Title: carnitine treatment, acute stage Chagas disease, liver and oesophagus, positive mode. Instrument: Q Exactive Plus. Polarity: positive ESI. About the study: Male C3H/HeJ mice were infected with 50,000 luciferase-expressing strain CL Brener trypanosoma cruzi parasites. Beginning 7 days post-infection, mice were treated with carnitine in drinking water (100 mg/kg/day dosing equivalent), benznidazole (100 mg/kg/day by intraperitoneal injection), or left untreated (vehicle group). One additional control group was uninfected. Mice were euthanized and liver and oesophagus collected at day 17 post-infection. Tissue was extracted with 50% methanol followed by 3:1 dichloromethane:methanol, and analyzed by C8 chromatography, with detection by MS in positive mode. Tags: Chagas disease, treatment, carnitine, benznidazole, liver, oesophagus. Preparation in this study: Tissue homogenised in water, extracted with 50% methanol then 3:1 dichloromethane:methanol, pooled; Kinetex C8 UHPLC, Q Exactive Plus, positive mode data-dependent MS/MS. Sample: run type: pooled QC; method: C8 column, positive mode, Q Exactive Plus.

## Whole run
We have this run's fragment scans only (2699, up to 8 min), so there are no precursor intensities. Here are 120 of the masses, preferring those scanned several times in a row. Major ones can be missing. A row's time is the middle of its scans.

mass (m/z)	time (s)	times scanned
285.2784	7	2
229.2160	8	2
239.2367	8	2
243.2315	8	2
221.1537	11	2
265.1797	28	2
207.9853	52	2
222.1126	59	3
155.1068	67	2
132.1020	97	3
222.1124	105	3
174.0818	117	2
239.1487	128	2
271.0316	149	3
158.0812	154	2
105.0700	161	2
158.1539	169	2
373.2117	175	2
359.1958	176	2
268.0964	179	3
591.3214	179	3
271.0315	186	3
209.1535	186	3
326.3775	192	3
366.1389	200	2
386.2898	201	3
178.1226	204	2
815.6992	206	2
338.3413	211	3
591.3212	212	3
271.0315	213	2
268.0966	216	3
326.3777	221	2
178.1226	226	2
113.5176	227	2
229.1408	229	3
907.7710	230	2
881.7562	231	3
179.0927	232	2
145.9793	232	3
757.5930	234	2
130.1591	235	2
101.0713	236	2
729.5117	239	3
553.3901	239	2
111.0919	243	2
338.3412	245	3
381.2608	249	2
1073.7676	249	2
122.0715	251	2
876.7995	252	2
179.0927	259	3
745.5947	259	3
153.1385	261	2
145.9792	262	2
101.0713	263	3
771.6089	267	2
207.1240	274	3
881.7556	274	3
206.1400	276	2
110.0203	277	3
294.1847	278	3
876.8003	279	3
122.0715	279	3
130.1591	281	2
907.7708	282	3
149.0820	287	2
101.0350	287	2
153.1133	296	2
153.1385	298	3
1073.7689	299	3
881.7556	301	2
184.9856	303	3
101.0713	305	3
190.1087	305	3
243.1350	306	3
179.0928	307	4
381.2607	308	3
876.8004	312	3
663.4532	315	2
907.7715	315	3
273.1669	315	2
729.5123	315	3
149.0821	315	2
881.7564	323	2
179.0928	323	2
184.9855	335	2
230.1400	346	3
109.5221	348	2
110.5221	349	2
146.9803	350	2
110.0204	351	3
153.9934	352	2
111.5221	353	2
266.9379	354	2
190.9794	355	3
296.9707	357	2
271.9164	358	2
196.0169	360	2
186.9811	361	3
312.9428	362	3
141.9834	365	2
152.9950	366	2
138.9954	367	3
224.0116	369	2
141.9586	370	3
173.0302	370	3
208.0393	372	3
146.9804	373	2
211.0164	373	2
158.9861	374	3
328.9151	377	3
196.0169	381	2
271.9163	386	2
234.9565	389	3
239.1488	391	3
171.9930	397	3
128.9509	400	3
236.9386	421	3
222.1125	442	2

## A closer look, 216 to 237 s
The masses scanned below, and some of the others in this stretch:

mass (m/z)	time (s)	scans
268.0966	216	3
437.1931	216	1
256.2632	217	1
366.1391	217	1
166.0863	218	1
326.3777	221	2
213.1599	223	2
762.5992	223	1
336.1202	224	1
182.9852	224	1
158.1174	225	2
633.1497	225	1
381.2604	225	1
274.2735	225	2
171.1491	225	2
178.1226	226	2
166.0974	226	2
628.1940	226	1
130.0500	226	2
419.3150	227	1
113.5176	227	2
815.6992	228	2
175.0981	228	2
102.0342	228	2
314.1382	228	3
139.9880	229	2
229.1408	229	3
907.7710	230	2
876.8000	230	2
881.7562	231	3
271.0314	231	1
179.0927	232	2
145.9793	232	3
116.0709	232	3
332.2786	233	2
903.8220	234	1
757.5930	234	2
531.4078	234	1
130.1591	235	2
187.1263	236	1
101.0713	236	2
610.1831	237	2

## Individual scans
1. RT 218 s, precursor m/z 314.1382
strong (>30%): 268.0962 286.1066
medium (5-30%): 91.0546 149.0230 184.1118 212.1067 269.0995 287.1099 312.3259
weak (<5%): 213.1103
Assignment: The ion is C18H20NO4+. Likely class: Coumarins and derivatives.
Assigned peaks:
- 286.1066 C16H16NO4+ (loss of C2H4)
- 268.0962 C16H14NO3+ (loss of C2H6O)
- 212.1067 C14H14NO+
- 184.1118 C13H14N+
- 149.0230 C8H5O3+
- 91.0546 C7H7+

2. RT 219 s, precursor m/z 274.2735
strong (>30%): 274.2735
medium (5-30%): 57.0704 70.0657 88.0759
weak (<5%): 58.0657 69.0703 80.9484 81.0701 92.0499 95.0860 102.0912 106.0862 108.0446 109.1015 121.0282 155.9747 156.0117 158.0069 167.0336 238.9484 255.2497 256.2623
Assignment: The ion is C16H36NO2+.
Assigned peaks:
- 274.2735 precursor
- 109.1015 C8H13+
- 95.0860 C7H11+
- 81.0701 C6H9+
- 69.0703 C5H9+
- 57.0704 C4H9+

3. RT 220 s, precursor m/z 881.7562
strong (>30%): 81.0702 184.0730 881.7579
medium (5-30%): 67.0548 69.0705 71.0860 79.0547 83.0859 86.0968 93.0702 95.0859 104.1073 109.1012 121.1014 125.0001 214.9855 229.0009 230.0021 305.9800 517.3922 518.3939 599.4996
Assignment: By mass alone: 121.1014 C9H13+, 109.1012 C8H13+, 104.1073 C5H14NO+, 95.0859 C7H11+, 93.0702 C7H9+, 86.0968 C5H12N+, 83.0859 C6H11+, 81.0702 C6H9+, 79.0547 C6H7+, 71.0860 C5H11+, 69.0705 C5H9+, 67.0548 C5H7+. No formula scored well. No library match.

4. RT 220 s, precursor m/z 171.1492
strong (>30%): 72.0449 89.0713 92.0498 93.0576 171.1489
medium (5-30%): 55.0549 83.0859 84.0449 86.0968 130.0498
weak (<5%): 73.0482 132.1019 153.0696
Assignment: Likely formula C9H18N2O ([M+H]+, ion C9H19N2O+).
Ranked candidates for C9H18N2O [M+H]+:
- 0.36 3-Cyclohexyl-1,1-dimethylurea, CN(C)C(=O)NC1CCCCC1
- 0.64 something else
Assigned peaks:
- 171.1489 precursor
- 93.0576 C6H7N+•
- 92.0498 C6H6N+
- 89.0713 C3H9N2O+ (loss of C6H10)
- 86.0968 C5H12N+ (loss of C4H7NO)
- 84.0449 C4H6NO+ (loss of C5H13N)
- 83.0859 C6H11+ (loss of C3H8N2O)
- 72.0449 C3H6NO+ (loss of C6H13N)
- 55.0549 C4H7+

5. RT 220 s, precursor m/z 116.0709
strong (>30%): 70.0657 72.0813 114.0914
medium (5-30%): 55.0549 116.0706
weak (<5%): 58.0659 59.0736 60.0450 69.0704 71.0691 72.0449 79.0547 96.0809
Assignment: Tentatively Proline, O=C(O)C1CCCN1 (C5H9NO2, [M+H]+). Likely class: Carboxylic acids and derivatives.
Ranked candidates for C5H9NO2 [M+H]+:
- 0.67 Proline, O=C(O)C1CCCN1
- 0.04 2-imino-3-methylbutanoic acid, CC(C)C(=N)C(=O)O
- 0.03 2-(prop-1-enylamino)acetic acid, CC=CNCC(=O)O
- 0.26 something else
Assigned peaks:
- 116.0706 precursor
- 72.0813 C4H10N+ (loss of CO2)
- 70.0657 C4H8N+ (loss of CH2O2)
- 55.0549 C4H7+ (loss of CH3NO2)

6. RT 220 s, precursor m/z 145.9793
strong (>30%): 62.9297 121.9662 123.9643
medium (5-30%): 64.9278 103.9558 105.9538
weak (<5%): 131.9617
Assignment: Reads as inorganic or metal-containing ion.

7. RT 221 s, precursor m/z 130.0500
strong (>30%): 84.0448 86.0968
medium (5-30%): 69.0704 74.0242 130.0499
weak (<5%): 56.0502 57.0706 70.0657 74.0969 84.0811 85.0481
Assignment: The ion is C5H8NO3+. Much of the strong signal is not assigned to this ion.

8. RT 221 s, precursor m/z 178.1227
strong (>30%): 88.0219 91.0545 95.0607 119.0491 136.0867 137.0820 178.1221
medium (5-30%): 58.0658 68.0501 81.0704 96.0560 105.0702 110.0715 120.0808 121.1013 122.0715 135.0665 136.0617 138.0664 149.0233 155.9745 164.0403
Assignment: The ion is C11H16NO+.

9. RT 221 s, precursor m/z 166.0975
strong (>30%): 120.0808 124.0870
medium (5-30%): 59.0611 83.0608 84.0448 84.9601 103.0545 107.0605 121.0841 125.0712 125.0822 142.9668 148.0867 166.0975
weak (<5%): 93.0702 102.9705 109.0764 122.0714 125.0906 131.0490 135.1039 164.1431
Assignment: Likely formula C8H11N3O ([M+H]+, ion C8H12N3O+).

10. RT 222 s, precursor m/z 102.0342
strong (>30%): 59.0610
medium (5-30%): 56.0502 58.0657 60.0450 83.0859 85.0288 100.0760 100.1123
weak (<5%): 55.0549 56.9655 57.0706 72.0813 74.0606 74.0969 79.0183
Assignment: No formula scored well. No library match.

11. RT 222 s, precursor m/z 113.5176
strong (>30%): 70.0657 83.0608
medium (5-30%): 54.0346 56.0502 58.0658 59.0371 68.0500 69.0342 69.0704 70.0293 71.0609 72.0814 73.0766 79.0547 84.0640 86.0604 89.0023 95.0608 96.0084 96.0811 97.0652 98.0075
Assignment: No formula scored well. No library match.

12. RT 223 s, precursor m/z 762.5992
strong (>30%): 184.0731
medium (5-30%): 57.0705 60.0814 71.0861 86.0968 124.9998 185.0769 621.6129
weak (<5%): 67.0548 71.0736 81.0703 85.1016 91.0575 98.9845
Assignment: Level 3: PC 34:0 | C42H84NO8P | [M+H]+.
Assigned peaks:
- 184.0731 C5H15NO4P+
- 124.9998 C2H6O4P+
- 86.0968 C5H12N+
- 71.0861 C5H11+
- 60.0814 C3H10N+
- 57.0705 C4H9+

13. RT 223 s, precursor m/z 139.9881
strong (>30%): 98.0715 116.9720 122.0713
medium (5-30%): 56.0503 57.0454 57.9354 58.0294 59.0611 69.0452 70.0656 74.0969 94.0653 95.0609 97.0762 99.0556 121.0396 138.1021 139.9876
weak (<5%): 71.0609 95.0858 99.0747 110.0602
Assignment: No formula scored well. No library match.

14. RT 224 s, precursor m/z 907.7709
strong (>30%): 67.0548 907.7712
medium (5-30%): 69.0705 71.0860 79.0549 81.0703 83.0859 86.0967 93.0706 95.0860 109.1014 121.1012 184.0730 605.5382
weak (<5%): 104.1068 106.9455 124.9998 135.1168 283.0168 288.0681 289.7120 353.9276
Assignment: By mass alone: 135.1168 C10H15+, 121.1012 C9H13+, 109.1014 C8H13+, 104.1068 C5H14NO+, 95.0860 C7H11+, 93.0706 C7H9+, 86.0967 C5H12N+, 83.0859 C6H11+, 81.0703 C6H9+, 79.0549 C6H7+, 71.0860 C5H11+, 69.0705 C5H9+, 67.0548 C5H7+. No formula scored well. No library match.

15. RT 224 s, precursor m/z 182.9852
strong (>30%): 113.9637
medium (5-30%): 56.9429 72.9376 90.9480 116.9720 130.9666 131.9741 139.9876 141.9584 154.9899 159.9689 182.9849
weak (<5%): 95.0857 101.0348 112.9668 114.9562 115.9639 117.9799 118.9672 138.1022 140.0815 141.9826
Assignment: Reads as inorganic or metal-containing ion.

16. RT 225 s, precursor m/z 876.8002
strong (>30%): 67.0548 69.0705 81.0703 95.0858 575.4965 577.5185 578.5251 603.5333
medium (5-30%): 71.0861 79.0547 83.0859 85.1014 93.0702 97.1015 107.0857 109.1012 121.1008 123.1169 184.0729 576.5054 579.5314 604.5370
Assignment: Lipid: TG 52:2 (C55H102O6, [M+NH4]+).
Assigned peaks:
- 603.5333 C39H71O4+
- 577.5185 C37H69O4+
- 123.1169 C9H15+
- 121.1008 C9H13+
- 109.1012 C8H13+
- 107.0857 C8H11+
- 97.1015 C7H13+
- 95.0858 C7H11+
- 93.0702 C7H9+
- 85.1014 C6H13+
- 83.0859 C6H11+
- 81.0703 C6H9+
- 79.0547 C6H7+
- 71.0861 C5H11+
- 69.0705 C5H9+
- 67.0548 C5H7+

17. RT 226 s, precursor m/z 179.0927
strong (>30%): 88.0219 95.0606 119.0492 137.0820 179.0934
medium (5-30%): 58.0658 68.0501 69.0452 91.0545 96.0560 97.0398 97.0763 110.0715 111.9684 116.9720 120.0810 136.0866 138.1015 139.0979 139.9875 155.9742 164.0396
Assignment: Best ion formula, uncertain: C8H11N4O+.
Assigned peaks:
- 179.0934 precursor
- 137.0820 C6H9N4+ (loss of C2H2O)
- 136.0866 C7H10N3+ (loss of HNCO)
- 110.0715 C5H8N3+ (loss of C3H3NO)
- 97.0763 C5H9N2+ (loss of C3H2N2O)
- 97.0398 C4H5N2O+ (loss of C4H6N2)
- 96.0560 C4H6N3+ (loss of C4H5NO)
- 95.0606 C5H7N2+ (loss of C3H4N2O)
- 69.0452 C3H5N2+
- 68.0501 C4H6N+
- 58.0658 C3H8N+

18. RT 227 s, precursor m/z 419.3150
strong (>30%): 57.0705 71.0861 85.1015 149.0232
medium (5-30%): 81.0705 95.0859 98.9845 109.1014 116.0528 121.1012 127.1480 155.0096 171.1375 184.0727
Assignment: Formula only (level 4): ion C26H43O4+; adduct uncertain.
Assigned peaks:
- 171.1375 C10H19O2+
- 149.0232 C8H5O3+
- 127.1480 C9H19+
- 121.1012 C9H13+
- 109.1014 C8H13+
- 95.0859 C7H11+
- 85.1015 C6H13+
- 81.0705 C6H9+
- 71.0861 C5H11+
- 57.0705 C4H9+

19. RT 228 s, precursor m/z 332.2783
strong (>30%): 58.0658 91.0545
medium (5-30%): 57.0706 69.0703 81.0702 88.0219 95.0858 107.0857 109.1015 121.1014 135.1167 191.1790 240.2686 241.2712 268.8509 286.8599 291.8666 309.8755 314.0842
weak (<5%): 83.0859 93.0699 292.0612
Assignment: By mass alone: 121.1014 C9H13+, 109.1015 C8H13+, 107.0857 C8H11+, 95.0858 C7H11+, 91.0545 C7H7+, 81.0702 C6H9+, 69.0703 C5H9+, 58.0658 C3H8N+. Possible markers: 91.0545 (benzyl or tropylium). Tentative formulas, best first: C18H38NO4+, score 0.30. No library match.

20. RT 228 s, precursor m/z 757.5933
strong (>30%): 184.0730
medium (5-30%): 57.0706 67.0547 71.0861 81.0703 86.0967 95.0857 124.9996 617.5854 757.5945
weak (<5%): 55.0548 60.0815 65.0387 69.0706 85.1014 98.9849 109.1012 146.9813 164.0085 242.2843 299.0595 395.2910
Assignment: By mass alone: 95.0857 C7H11+, 86.0967 C5H12N+, 81.0703 C6H9+, 71.0861 C5H11+, 67.0547 C5H7+. No formula scored well. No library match.

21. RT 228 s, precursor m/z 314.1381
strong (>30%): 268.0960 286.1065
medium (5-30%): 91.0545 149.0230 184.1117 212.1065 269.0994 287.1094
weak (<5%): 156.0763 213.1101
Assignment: Tentatively Coumarin 314, CCOC(=O)c1cc2cc3c4c(c2oc1=O)CCCN4CCC3 (C18H19NO4, [M+H]+). Likely class: Coumarins and derivatives.
Ranked candidates for C18H19NO4 [M+H]+:
- 0.62 Coumarin 314, CCOC(=O)c1cc2cc3c4c(c2oc1=O)CCCN4CCC3
- 0.38 something else
Assigned peaks:
- 286.1065 C16H16NO4+ (loss of C2H4)
- 268.0960 C16H14NO3+ (loss of C2H6O)
- 212.1065 C14H14NO+
- 184.1117 C13H14N+
- 149.0230 C8H5O3+
- 91.0545 C7H7+

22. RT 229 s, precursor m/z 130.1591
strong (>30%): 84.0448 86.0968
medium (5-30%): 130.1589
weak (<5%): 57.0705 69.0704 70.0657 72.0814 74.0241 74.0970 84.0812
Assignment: The ion is C8H20N+. Likely class: Organonitrogen compounds.
Assigned peaks:
- 130.1589 precursor
- 86.0968 C5H12N+ (loss of C3H8)
- 69.0704 C5H9+

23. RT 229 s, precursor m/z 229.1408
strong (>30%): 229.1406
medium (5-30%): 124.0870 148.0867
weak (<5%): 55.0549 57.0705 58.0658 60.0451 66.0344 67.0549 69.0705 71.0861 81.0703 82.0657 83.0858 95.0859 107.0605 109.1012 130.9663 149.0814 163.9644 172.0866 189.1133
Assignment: Best ion formula, uncertain: C10H22NaO4+. Another ion of the same compound would help confirm this.

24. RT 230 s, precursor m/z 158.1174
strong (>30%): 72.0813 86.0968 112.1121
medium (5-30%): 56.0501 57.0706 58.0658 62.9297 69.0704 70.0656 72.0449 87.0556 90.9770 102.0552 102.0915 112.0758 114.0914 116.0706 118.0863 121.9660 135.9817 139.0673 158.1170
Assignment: Likely formula C8H15NO2 ([M+H]+, ion C8H16NO2+).
Ranked candidates for C8H15NO2 [M+H]+:
- 0.12 2-(ethenylamino)-4-methylpentanoic acid, C=CNC(CC(C)C)C(=O)O
- 0.04 2-methyl-4-(2-methylpropyl)-1,3-oxazolidin-5-one, CC(C)CC1NC(C)OC1=O
- 0.84 something else
Assigned peaks:
- 158.1170 precursor
- 118.0863 C5H12NO2+ (loss of C3H4)
- 116.0706 C5H10NO2+ (loss of C3H6)
- 114.0914 C6H12NO+ (loss of C2H4O)
- 112.1121 C7H14N+ (loss of CH2O2)
- 112.0758 C6H10NO+ (loss of C2H6O)
- 102.0915 C5H12NO+ (loss of C3H4O)
- 102.0552 C4H8NO2+ (loss of C4H8)
- 86.0968 C5H12N+ (loss of C3H4O2)
- 72.0813 C4H10N+ (loss of C4H6O2)
- 72.0449 C3H6NO+ (loss of C5H10O)
- 70.0656 C4H8N+ (loss of C4H8O2)
- 69.0704 C5H9+ (loss of C3H7NO2)
- 58.0658 C3H8N+
- 57.0706 C4H9+
- 56.0501 C3H6N+

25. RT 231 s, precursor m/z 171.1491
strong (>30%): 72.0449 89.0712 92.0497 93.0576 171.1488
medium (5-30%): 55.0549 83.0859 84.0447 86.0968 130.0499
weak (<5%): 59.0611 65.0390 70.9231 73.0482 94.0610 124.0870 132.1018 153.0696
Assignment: Likely formula C9H18N2O ([M+H]+, ion C9H19N2O+).
Ranked candidates for C9H18N2O [M+H]+:
- 0.36 3-Cyclohexyl-1,1-dimethylurea, CN(C)C(=O)NC1CCCCC1
- 0.64 something else
Assigned peaks:
- 171.1488 precursor
- 93.0576 C6H7N+•
- 92.0497 C6H6N+
- 89.0712 C3H9N2O+ (loss of C6H10)
- 86.0968 C5H12N+ (loss of C4H7NO)
- 84.0447 C4H6NO+ (loss of C5H13N)
- 83.0859 C6H11+ (loss of C3H8N2O)
- 72.0449 C3H6NO+ (loss of C6H13N)
- 55.0549 C4H7+

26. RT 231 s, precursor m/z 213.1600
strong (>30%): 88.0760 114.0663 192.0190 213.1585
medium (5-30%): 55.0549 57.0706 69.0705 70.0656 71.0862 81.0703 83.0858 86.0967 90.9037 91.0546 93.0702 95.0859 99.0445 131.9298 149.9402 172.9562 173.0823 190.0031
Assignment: The ion is C11H21N2O2+.
Assigned peaks:
- 213.1585 precursor
- 99.0445 C5H7O2+
- 95.0859 C7H11+
- 93.0702 C7H9+
- 91.0546 C7H7+
- 88.0760 C4H10NO+
- 86.0967 C5H12N+
- 83.0858 C6H11+
- 81.0703 C6H9+
- 71.0862 C5H11+
- 70.0656 C4H8N+
- 69.0705 C5H9+
- 57.0706 C4H9+
- 55.0549 C4H7+

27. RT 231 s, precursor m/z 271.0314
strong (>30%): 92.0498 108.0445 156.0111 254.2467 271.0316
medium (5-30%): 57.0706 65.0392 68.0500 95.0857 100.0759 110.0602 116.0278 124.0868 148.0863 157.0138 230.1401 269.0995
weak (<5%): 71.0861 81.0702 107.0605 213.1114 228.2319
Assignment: C9H10N4O2S2, [M+H]+: sulfamethizole or an isomer (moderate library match). Cc1nnc(NS(=O)(=O)c2ccc(N)cc2)s1. Compound class: Benzenoids / Benzene and substituted derivatives.
Assigned peaks:
- 271.0316 precursor
- 156.0111 C6H6NO2S+
- 116.0278 C3H6N3S+
- 110.0602 C6H8NO+
- 108.0445 C6H6NO+
- 92.0498 C6H6N+
- 65.0392 C5H5+

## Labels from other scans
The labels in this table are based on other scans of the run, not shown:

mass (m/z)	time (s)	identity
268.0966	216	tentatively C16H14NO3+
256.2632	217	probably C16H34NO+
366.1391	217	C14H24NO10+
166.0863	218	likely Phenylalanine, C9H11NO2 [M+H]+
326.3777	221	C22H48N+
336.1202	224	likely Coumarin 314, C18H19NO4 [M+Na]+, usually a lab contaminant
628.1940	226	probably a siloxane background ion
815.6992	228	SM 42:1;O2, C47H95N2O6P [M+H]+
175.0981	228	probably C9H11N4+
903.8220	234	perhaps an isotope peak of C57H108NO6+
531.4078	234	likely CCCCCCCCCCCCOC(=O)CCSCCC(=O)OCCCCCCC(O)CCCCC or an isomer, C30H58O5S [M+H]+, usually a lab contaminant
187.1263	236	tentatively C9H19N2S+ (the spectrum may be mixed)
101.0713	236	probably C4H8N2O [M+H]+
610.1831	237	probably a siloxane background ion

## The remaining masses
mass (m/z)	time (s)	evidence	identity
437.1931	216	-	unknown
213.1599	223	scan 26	C11H21N2O2+
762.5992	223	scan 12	PC 34:0, C42H84NO8P [M+H]+
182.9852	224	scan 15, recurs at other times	probably an inorganic or metal-containing ion (perhaps background, or a peak's tail)
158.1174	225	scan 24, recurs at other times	probably C8H15NO2 [M+H]+ (perhaps background, or a peak's tail)
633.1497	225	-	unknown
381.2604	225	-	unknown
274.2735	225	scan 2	C16H36NO2+
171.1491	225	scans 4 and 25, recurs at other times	probably C9H18N2O [M+H]+ (perhaps background, or a peak's tail)
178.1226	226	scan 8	probably C11H16NO+
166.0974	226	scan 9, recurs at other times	probably C8H11N3O [M+H]+ (perhaps background, or a peak's tail)
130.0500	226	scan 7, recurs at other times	probably C5H8NO3+ (the spectrum may be mixed) (perhaps background, or a peak's tail)
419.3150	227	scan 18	C26H43O4+
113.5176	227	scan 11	unknown
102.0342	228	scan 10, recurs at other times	unknown (perhaps background, or a peak's tail)
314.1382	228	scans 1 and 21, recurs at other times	tentatively Coumarin 314, C18H19NO4 [M+H]+, usually a lab contaminant (perhaps background, or a peak's tail)
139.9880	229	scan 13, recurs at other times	unknown (perhaps background, or a peak's tail)
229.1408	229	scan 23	tentatively C10H22NaO4+
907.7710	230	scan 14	unknown
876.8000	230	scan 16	TG 52:2, C55H102O6 [M+NH4]+
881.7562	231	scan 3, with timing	probably [M+Na]+ of the molecule that gives 876.8000 (TG 52:2)
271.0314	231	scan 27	tentatively sulfamethizole or an isomer, C9H10N4O2S2 [M+H]+, often an added standard
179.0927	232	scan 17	tentatively C8H11N4O+
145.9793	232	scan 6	probably an inorganic or metal-containing ion
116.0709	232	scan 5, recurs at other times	tentatively Proline, C5H9NO2 [M+H]+ (perhaps background, or a peak's tail)
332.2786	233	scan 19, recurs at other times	unknown (perhaps background, or a peak's tail)
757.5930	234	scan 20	unknown
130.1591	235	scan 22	C8H20N+

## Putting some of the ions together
- At 230 s, 2 masses probably come from one molecule, TG 52:2 (C55H102O6): 876.8000 [M+NH4]+ and 881.7562 [M+Na]+.